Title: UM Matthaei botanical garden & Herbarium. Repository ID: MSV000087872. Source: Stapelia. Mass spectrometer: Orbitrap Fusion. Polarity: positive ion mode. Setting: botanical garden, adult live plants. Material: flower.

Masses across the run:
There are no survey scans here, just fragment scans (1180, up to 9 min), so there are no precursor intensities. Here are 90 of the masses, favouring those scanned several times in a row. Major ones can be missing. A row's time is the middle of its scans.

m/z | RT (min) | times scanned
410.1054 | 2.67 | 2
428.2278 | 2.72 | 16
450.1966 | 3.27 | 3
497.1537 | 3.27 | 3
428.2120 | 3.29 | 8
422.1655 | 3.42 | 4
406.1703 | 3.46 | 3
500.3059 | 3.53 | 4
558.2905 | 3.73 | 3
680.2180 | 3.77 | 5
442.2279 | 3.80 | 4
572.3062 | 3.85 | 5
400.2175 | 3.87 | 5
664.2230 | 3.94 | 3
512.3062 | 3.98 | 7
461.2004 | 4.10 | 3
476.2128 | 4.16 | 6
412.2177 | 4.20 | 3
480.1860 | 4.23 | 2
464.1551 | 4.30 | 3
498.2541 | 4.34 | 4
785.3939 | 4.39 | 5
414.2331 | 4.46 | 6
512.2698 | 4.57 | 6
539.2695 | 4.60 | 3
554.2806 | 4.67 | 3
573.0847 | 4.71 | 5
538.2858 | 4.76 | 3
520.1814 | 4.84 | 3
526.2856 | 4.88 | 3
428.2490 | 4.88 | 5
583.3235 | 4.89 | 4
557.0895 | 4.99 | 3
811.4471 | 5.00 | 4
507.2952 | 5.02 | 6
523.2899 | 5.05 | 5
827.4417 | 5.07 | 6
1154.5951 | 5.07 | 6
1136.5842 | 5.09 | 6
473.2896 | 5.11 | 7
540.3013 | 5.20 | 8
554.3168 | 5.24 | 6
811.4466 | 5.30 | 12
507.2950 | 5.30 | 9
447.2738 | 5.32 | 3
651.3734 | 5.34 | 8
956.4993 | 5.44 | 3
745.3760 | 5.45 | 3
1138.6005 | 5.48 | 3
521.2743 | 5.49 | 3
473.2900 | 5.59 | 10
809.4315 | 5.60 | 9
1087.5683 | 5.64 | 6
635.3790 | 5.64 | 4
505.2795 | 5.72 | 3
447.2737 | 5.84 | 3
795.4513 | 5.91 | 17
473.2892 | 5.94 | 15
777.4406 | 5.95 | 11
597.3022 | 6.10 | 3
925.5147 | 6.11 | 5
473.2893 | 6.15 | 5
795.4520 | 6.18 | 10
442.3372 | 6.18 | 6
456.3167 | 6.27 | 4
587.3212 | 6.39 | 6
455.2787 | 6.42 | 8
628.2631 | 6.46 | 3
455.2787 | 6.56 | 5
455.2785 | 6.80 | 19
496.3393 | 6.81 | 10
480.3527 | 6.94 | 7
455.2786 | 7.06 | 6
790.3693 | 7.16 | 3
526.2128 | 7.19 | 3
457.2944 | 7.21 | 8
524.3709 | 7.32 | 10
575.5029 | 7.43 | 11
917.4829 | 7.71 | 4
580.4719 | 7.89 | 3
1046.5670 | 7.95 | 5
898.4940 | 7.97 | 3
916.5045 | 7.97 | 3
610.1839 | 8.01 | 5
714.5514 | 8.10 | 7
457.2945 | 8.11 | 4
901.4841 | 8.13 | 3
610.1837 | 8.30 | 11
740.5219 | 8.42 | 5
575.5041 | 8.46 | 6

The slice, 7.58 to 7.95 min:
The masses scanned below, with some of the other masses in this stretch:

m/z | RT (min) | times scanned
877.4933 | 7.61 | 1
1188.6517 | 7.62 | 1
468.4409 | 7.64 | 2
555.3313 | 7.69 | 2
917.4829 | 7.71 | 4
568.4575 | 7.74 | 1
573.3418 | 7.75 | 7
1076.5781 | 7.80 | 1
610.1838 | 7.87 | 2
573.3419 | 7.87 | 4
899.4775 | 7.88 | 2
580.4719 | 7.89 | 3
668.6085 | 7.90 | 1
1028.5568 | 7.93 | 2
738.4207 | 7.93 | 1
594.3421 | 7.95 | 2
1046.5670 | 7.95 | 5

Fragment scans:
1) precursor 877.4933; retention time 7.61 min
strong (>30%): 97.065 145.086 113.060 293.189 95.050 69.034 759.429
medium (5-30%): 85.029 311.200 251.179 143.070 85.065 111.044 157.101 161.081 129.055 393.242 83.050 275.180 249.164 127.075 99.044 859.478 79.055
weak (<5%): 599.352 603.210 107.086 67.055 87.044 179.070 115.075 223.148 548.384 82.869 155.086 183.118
C47H73O15+; most likely C47H72O15 as [M+H]+. No structure assigned. Confidence 0.73.
Fragment ions:
69.034 = C4H5O+
79.055 = C6H7+
83.050 = C5H7O+
85.029 = C4H5O2+
85.065 = C5H9O+
95.050 = C6H7O+
97.065 = C6H9O+
99.044 = C5H7O2+
111.044 = C6H7O2+
113.060 = C6H9O2+
127.075 = C7H11O2+
129.055 = C6H9O3+
143.070 = C7H11O3+
145.086 = C7H13O3+
157.101 = C12H13+
161.081 = C7H13O4+
249.164 = C19H21+
251.179 = C19H23+
275.180 = C21H23+
293.189 = C21H25O+
311.200 = C21H27O2+
393.242 = C26H33O3+
759.429 = C42H63O12+

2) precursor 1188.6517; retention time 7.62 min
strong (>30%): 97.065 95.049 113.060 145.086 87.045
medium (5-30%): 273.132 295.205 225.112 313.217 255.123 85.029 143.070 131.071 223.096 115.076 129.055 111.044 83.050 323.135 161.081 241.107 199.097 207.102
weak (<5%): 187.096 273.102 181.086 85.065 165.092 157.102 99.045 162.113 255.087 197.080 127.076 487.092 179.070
Tentative composition C59H98NO23+. Confidence 0.59. Likely class: Steroids and steroid derivatives.
Candidates for C59H94O23 [M+NH4]+, with the chance of each:
CC=C(C)C(=O)OC1CC2C3(C)CCC(OC4CC(OC)C(OC5CC(OC)C(OC6CC(O)C(OC7CC(OC)C(OC8OC(CO)C(O)C(O)C8O)C(C)O7)C(C)O6)C(C)O5)C(C)O4)CC3=CCC2(O)C2(O)CCC(C(C)=O)C12C: 7%
CC=C(C)C(=O)OC1CC2C3(C)CCC(OC4CC(OC)C(OC5CC(O)C(OC6CC(OC)C(OC7CC(OC)C(OC8OC(CO)C(O)C(O)C8O)C(C)O7)C(C)O6)C(C)O5)C(C)O4)CC3=CCC2(O)C2(O)CCC(C(C)=O)C12C: 5%
other: 88%
Fragment ions:
83.050 = C5H7O+
85.029 = C4H5O2+
85.065 = C5H9O+
87.045 = C4H7O2+
95.049 = C6H7O+
97.065 = C6H9O+
111.044 = C6H7O2+
113.060 = C6H9O2+
115.076 = C6H11O2+
129.055 = C6H9O3+
131.071 = C6H11O3+
143.070 = C7H11O3+
145.086 = C7H13O3+
161.081 = C7H13O4+
181.086 = C10H13O3+
187.096 = C9H15O4+
199.097 = C10H15O4+
207.102 = C12H15O3+
223.096 = C12H15O4+
225.112 = C12H17O4+
241.107 = C12H17O5+
255.123 = C13H19O5+
273.132 = C13H21O6+
295.205 = C21H27O+
313.217 = C21H29O2+
323.135 = C13H23O9+

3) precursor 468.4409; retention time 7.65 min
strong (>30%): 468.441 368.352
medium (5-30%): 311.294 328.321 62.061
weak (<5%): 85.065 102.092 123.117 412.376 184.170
[M+H]+ of C29H57NO3; probably CCCCCCCCCCCCCCCCCC(=O)OCCN1C(C)(C)CC(O)CC1(C)C or a near isomer. Confidence 0.71. Likely class: Fatty Acyls.
Fragment ions:
62.061 = C2H8NO+
85.065 = C5H9O+
102.092 = C5H12NO+
311.294 = C20H39O2+
328.321 = C20H42NO2+
368.352 = C23H46NO2+
468.441 = C29H58NO3+ precursor

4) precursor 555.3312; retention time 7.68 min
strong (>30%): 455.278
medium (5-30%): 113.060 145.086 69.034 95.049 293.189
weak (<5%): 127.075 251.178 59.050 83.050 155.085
Composition C33H47O7+; not identified further. This ion alone may not settle the call. Confidence 0.95.
Fragment ions:
69.034 = C4H5O+
95.049 = C6H7O+
113.060 = C6H9O2+
127.075 = C7H11O2+
145.086 = C7H13O3+
293.189 = C21H25O+
455.278 = C28H39O5+

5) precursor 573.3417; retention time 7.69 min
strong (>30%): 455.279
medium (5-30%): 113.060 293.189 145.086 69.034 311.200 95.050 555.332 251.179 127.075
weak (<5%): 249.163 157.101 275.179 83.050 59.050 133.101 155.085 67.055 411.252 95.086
Composition C33H49O8+; not identified further. Confidence 0.98.
Fragment ions:
69.034 = C4H5O+
95.050 = C6H7O+
113.060 = C6H9O2+
127.075 = C7H11O2+
145.086 = C7H13O3+
251.179 = C19H23+
293.189 = C21H25O+
311.200 = C21H27O2+
455.279 = C28H39O5+
555.332 = C33H47O7+ (loss of H2O)

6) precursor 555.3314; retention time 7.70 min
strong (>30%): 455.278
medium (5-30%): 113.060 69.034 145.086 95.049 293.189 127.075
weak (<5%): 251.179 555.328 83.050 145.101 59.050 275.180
Composition C33H47O7+; not identified further. This ion alone may not settle the call. Confidence 0.94.
Fragment ions:
69.034 = C4H5O+
95.049 = C6H7O+
113.060 = C6H9O2+
127.075 = C7H11O2+
145.086 = C7H13O3+
251.179 = C19H23+
293.189 = C21H25O+
455.278 = C28H39O5+
555.328 = C33H47O7+ precursor

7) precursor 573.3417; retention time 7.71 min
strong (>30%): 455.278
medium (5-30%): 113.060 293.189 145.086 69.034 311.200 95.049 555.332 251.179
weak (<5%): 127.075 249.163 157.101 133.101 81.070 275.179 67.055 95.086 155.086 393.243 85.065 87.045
Composition C33H49O8+; not identified further. Confidence 0.98. Likely class: Steroids and steroid derivatives.
Fragment ions:
69.034 = C4H5O+
95.049 = C6H7O+
113.060 = C6H9O2+
127.075 = C7H11O2+
145.086 = C7H13O3+
251.179 = C19H23+
293.189 = C21H25O+
311.200 = C21H27O2+
455.278 = C28H39O5+
555.332 = C33H47O7+ (loss of H2O)

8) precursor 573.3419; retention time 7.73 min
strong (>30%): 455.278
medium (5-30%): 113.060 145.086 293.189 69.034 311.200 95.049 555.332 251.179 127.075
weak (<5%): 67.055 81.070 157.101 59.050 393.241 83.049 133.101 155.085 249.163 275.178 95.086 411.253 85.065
Composition C33H49O8+; not identified further. Confidence 0.98. Likely class: Steroids and steroid derivatives.
Fragment ions:
69.034 = C4H5O+
95.049 = C6H7O+
113.060 = C6H9O2+
127.075 = C7H11O2+
145.086 = C7H13O3+
251.179 = C19H23+
293.189 = C21H25O+
311.200 = C21H27O2+
455.278 = C28H39O5+
555.332 = C33H47O7+ (loss of H2O)

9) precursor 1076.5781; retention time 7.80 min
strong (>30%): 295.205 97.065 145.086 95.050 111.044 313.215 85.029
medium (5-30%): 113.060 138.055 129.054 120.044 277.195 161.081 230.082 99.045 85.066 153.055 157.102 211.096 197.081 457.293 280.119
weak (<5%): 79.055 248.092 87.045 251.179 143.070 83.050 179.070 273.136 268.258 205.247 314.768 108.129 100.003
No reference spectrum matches. Formula: undetermined. By mass alone: 157.102 C12H13+, 113.060 C6H9O2+, 111.044 C6H7O2+, 99.045 C5H7O2+, 97.065 C6H9O+, 95.050 C6H7O+, 85.066 C5H9O+, 85.029 C4H5O2+.

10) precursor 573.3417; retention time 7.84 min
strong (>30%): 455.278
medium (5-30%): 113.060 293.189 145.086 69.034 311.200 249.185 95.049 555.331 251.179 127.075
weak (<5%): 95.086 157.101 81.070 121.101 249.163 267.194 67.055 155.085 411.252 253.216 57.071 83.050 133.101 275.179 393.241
Composition C33H49O8+; not identified further. Confidence 0.98. Likely class: Steroids and steroid derivatives.
Fragment ions:
69.034 = C4H5O+
95.049 = C6H7O+
113.060 = C6H9O2+
127.075 = C7H11O2+
145.086 = C7H13O3+
249.185 = C16H25O2+
251.179 = C19H23+
293.189 = C21H25O+
311.200 = C21H27O2+
455.278 = C28H39O5+
555.331 = C33H47O7+ (loss of H2O)

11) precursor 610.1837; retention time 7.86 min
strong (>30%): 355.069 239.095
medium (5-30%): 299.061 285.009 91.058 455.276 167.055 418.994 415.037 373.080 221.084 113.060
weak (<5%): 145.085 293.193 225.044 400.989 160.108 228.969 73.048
Likely siloxane background ion. Confidence 0.95.

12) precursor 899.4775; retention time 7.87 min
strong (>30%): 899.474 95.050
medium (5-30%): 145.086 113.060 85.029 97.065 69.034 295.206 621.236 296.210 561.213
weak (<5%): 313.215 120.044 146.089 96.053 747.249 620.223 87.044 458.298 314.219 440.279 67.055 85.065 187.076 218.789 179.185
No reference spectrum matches. Formula: undetermined. By mass alone: 113.060 C6H9O2+, 97.065 C6H9O+, 95.050 C6H7O+, 87.044 C4H7O2+, 85.065 C5H9O+, 85.029 C4H5O2+, 69.034 C4H5O+, 67.055 C5H7+.

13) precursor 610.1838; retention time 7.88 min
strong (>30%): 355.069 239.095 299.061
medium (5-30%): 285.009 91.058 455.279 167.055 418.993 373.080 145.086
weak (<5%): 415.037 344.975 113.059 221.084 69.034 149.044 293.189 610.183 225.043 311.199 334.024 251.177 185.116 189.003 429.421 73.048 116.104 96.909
Likely siloxane background ion. Confidence 0.95.

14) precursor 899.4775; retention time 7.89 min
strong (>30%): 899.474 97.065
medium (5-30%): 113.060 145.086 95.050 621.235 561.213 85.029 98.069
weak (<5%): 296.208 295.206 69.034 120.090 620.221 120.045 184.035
Composition C49H71O15+; not identified further. This ion alone may not settle the call. Confidence 0.93.
Fragment ions:
69.034 = C4H5O+
85.029 = C4H5O2+
95.050 = C6H7O+
97.065 = C6H9O+
113.060 = C6H9O2+
145.086 = C7H13O3+
295.206 = C21H27O+
899.474 = C49H71O15+ precursor

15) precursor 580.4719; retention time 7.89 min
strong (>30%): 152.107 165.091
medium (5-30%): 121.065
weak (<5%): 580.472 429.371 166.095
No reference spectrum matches. Ranked ion formulas (unconfirmed): C38H62NO3+, score 0.87. Under C38H62NO3+: assigned ions: 165.091 C10H13O2+, 152.107 C9H14NO+, 121.065 C8H9O+.

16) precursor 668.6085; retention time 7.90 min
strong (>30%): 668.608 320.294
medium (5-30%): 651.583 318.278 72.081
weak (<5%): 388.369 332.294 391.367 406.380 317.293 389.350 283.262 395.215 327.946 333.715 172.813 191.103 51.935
Level 4: C43H78N3O2+.
Fragment ions:
72.081 = C4H10N+
318.278 = C21H36NO+
320.294 = C21H38NO+
332.294 = C22H38NO+
388.369 = C25H46N3+
391.367 = C25H47N2O+
406.380 = C25H48N3O+
651.583 = C43H75N2O2+ (loss of NH3)
668.608 = C43H78N3O2+ precursor

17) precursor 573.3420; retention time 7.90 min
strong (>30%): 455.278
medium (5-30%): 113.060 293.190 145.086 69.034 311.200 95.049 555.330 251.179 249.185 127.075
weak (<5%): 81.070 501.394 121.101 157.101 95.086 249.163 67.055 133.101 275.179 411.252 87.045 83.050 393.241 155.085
Composition C33H49O8+; not identified further. Confidence 0.98.
Fragment ions:
69.034 = C4H5O+
81.070 = C6H9+
95.049 = C6H7O+
113.060 = C6H9O2+
127.075 = C7H11O2+
145.086 = C7H13O3+
249.185 = C16H25O2+
251.179 = C19H23+
293.190 = C21H25O+
311.200 = C21H27O2+
455.278 = C28H39O5+
555.330 = C33H47O7+ (loss of H2O)

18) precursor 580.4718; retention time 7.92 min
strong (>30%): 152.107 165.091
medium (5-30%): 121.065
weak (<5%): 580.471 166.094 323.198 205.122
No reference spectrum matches. Ranked ion formulas (unconfirmed): C38H62NO3+, score 0.84. Under C38H62NO3+: peaks explained: 165.091 C10H13O2+, 152.107 C9H14NO+, 121.065 C8H9O+.

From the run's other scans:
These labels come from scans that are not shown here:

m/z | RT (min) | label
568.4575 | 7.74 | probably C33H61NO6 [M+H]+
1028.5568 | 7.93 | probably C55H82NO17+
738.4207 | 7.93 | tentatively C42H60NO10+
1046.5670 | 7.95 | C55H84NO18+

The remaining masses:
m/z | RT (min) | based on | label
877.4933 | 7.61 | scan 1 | probably C47H72O15 [M+H]+
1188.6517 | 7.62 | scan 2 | tentatively C59H98NO23+
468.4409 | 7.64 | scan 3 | likely CCCCCCCCCCCCCCCCCC(=O)OCCN1C(C)(C)CC(O)CC1(C)C or an isomer, C29H57NO3 [M+H]+, usually a lab contaminant
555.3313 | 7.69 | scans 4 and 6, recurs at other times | probably C33H47O7+ (perhaps background, or a peak's tail)
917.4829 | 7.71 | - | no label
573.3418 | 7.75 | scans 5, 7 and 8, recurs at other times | C33H49O8+ (perhaps background, or a peak's tail)
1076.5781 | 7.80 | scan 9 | no label
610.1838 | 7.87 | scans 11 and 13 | probably a siloxane background ion
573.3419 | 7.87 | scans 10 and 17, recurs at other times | C33H49O8+ (perhaps background, or a peak's tail)
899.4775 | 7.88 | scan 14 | probably C49H71O15+
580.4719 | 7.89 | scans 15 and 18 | no label
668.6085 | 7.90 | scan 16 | C43H78N3O2+
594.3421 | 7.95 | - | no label